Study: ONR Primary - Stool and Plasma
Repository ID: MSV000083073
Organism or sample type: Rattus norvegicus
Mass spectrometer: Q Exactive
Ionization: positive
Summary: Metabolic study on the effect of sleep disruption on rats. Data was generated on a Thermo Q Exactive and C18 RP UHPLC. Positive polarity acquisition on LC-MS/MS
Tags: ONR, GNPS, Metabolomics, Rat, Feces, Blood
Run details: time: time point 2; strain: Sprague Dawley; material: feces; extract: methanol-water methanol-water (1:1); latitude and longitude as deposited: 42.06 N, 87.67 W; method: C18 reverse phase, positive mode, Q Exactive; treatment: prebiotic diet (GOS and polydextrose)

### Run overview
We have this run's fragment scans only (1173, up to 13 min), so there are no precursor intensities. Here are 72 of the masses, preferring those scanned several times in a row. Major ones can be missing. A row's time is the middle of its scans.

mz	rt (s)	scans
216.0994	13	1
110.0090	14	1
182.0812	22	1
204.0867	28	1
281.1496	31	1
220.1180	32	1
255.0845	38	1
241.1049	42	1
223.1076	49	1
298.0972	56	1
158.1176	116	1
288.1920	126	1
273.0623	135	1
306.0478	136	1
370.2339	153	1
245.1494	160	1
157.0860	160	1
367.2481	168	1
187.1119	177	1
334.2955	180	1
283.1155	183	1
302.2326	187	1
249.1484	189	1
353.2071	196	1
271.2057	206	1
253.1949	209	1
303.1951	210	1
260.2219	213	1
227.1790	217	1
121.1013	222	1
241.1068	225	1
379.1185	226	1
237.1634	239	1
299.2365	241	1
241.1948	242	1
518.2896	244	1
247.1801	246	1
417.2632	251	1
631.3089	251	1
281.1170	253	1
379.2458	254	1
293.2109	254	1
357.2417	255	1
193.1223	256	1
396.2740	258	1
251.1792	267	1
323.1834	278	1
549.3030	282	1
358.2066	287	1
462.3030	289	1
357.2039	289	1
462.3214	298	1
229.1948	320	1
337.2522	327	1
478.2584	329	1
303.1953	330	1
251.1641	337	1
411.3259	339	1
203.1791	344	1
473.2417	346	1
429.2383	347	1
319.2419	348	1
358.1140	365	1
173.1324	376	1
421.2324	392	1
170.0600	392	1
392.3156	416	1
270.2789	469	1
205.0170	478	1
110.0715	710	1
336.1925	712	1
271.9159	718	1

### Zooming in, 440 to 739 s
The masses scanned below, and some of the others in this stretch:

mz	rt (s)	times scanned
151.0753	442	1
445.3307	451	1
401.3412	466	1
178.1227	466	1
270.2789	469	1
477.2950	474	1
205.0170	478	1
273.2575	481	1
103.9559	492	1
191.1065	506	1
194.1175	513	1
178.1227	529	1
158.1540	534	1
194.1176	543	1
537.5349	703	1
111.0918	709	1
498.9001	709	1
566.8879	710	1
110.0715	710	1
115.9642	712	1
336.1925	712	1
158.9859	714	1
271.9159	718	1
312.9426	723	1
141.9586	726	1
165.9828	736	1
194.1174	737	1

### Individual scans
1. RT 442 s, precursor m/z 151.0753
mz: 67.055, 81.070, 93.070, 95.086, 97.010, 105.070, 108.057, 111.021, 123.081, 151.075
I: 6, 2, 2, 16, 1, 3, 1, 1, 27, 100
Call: Composition C9H11O2+; not identified further.
Annotated peaks: 67.055 C5H7+ (C4H4O2 lost) | 81.070 C6H9+ (C3H2O2 lost) | 93.070 C7H9+ (C2H2O2 lost) | 95.086 C7H11+ (C2O2 lost) | 105.070 C8H9+ (CH2O2 lost) | 123.081 C8H11O+ (CO lost) | 151.075 C9H11O2+ (precursor)

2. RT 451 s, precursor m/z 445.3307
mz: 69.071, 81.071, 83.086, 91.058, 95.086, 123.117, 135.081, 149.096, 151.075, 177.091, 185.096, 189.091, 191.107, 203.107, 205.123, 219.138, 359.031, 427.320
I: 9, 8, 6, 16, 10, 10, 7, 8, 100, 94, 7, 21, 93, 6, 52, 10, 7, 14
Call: Composition C28H45O4+; not identified further. Likely class: Prenol lipids.
Annotated peaks: 69.071 C5H9+ | 81.071 C6H9+ | 83.086 C6H11+ | 95.086 C7H11+ | 123.117 C9H15+ | 135.081 C9H11O+ | 149.096 C10H13O+ | 151.075 C9H11O2+ | 177.091 C11H13O2+ | 185.096 C13H13O+ | 189.091 C12H13O2+ | 191.107 C12H15O2+ | 203.107 C13H15O2+ | 205.123 C13H17O2+ | 219.138 C14H19O2+ | 427.320 C28H43O3+ (H2O lost)

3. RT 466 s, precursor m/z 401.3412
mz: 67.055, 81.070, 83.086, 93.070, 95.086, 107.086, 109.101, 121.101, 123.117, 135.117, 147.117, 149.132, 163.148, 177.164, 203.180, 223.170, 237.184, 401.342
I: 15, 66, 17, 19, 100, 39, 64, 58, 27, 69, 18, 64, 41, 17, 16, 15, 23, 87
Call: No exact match. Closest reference: Lithocholic acid, CC(CCC(=O)O)C1CCC2C3CCC4CC(O)CCC4(C)C3CCC12C ([M+H-H2O]+ 359.2945), shifted by +42.0470 (+C3H6). 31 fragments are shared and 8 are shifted. Ion formula C27H45O2+.
Annotated peaks: 67.055 C5H7+ | 81.070 C6H9+ | 83.086 C6H11+ | 93.070 C7H9+ | 95.086 C7H11+ | 107.086 C8H11+ | 109.101 C8H13+ | 121.101 C9H13+ | 123.117 C9H15+ | 135.117 C10H15+ | 147.117 C11H15+ | 149.132 C11H17+ | 163.148 C12H19+ | 177.164 C13H21+ | 203.180 C15H23+ | 223.170 C14H23O2+ | 401.342 C27H45O2+ (precursor)

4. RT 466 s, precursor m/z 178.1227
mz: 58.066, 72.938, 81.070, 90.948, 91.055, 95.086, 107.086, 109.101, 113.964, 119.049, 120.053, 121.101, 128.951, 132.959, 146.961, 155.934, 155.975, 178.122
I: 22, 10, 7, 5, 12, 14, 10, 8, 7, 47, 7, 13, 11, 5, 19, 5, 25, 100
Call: Composition C11H16NO+; not identified further.
Annotated peaks: 58.066 C3H8N+ | 81.070 C6H9+ (C5H7NO lost) | 91.055 C7H7+ (C4H9NO lost) | 95.086 C7H11+ (C4H5NO lost) | 107.086 C8H11+ (C3H5NO lost) | 109.101 C8H13+ (C3H3NO lost) | 119.049 C8H7O+ (C3H9N lost) | 121.101 C9H13+ (C2H3NO lost) | 178.122 C11H16NO+ (precursor)
Ranked candidates for C11H16NO [M]+: (2-formylphenyl)methyl-trimethylazanium, C[N+](C)(C)Cc1ccccc1C=O, p=0.28 | trimethyl(phenacyl)azanium, C[N+](C)(C)CC(=O)c1ccccc1, p=0.17 | (3-formylphenyl)methyl-trimethylazanium, C[N+](C)(C)Cc1cccc(C=O)c1, p=0.11 | (4-formylphenyl)methyl-trimethylazanium, C[N+](C)(C)Cc1ccc(C=O)cc1, p=0.07 | something else, p=0.37

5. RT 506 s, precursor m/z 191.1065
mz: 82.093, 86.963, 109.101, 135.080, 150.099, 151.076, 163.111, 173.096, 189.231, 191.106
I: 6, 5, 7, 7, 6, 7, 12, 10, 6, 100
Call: Composition C12H15O2+; not identified further.
Annotated peaks: 109.101 C8H13+ (C4H2O2 lost) | 135.080 C9H11O+ (C3H4O lost) | 151.076 C9H11O2+ (C3H4 lost) | 163.111 C11H15O+ (CO lost) | 173.096 C12H13O+ (H2O lost) | 191.106 C12H15O2+ (precursor)
Ranked candidates for C12H14O2 [M+H]+: 3,8a-dimethyl-5,8-dihydro-4aH-naphthalene-1,4-dione, CC1=CC(=O)C2(C)CC=CCC2C1=O, p=0.17 | 2-(6-oxocyclohexen-1-yl)cyclohex-2-en-1-one, O=C1CCCC=C1C1=CCCCC1=O, p=0.04 | 6-methoxy-5-methyl-3,4-dihydro-2H-naphthalen-1-one, COc1ccc2c(c1C)CCCC2=O, p=0.03 | something else, p=0.76

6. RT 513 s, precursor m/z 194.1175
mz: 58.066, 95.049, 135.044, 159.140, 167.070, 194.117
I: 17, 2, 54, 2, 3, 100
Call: Composition C11H16NO2+; not identified further.
Annotated peaks: 58.066 C3H8N+ | 95.049 C6H7O+ (C5H9NO lost) | 135.044 C8H7O2+ (C3H9N lost) | 194.117 C11H16NO2+ (precursor)
Ranked candidates for C11H15NO2 [M+H]+: 1,3-Benzodioxolylbutanamine, CCC(N)Cc1ccc2c(c1)OCO2, p=0.32 | something else, p=0.68

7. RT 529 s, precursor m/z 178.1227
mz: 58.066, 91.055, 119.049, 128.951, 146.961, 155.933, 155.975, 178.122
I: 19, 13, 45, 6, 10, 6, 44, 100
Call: Composition C11H16NO+; not identified further.
Annotated peaks: 58.066 C3H8N+ | 91.055 C7H7+ (C4H9NO lost) | 119.049 C8H7O+ (C3H9N lost) | 178.122 C11H16NO+ (precursor)
Ranked candidates for C11H16NO [M]+: (2-formylphenyl)methyl-trimethylazanium, C[N+](C)(C)Cc1ccccc1C=O, p=0.28 | trimethyl(phenacyl)azanium, C[N+](C)(C)CC(=O)c1ccccc1, p=0.17 | (3-formylphenyl)methyl-trimethylazanium, C[N+](C)(C)Cc1cccc(C=O)c1, p=0.11 | (4-formylphenyl)methyl-trimethylazanium, C[N+](C)(C)Cc1ccc(C=O)cc1, p=0.07 | something else, p=0.37

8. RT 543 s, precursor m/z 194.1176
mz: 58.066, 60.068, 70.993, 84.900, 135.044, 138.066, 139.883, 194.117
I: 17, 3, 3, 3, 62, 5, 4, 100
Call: Ion C11H16NO2+, likely [M+H]+ of C11H15NO2; structure open.
Annotated peaks: 58.066 C3H8N+ | 135.044 C8H7O2+ (C3H9N lost) | 194.117 C11H16NO2+ (precursor)
Ranked candidates for C11H15NO2 [M+H]+: pentyl pyridine-4-carboxylate, CCCCCOC(=O)c1ccncc1, p=0.28 | something else, p=0.72

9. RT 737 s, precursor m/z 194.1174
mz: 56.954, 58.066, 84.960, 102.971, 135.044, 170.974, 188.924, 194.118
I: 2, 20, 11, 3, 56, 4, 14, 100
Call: Composition C11H16NO2+; not identified further.
Annotated peaks: 58.066 C3H8N+ | 135.044 C8H7O2+ (C3H9N lost) | 194.118 C11H16NO2+ (precursor)
Ranked candidates for C11H16NO2 [M]+: (4-carboxyphenyl)methyl-trimethylazanium, C[N+](C)(C)Cc1ccc(C(=O)O)cc1, p=0.41 | (3-carboxyphenyl)methyl-trimethylazanium, C[N+](C)(C)Cc1cccc(C(=O)O)c1, p=0.05 | something else, p=0.54

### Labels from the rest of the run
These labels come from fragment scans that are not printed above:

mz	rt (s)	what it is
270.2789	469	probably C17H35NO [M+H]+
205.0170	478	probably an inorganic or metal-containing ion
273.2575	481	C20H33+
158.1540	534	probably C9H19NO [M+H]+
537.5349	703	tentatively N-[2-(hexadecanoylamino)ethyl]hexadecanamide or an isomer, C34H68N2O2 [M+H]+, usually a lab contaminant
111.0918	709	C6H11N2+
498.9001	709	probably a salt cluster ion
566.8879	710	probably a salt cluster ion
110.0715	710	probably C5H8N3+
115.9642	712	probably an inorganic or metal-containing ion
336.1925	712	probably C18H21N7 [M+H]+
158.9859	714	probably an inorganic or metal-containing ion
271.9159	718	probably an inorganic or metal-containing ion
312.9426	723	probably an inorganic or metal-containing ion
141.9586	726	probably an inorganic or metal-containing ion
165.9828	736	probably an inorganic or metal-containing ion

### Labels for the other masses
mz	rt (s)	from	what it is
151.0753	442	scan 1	C9H11O2+
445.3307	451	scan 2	C28H45O4+
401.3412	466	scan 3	C27H45O2+
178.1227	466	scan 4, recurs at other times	C11H16NO+ (perhaps background, or a peak's tail)
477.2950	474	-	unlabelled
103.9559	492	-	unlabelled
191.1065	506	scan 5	C12H15O2+
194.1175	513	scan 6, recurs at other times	C11H16NO2+ (perhaps background, or a peak's tail)
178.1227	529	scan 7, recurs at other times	C11H16NO+ (perhaps background, or a peak's tail)
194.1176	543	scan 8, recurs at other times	probably C11H15NO2 [M+H]+ (perhaps background, or a peak's tail)
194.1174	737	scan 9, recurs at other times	C11H16NO2+ (perhaps background, or a peak's tail)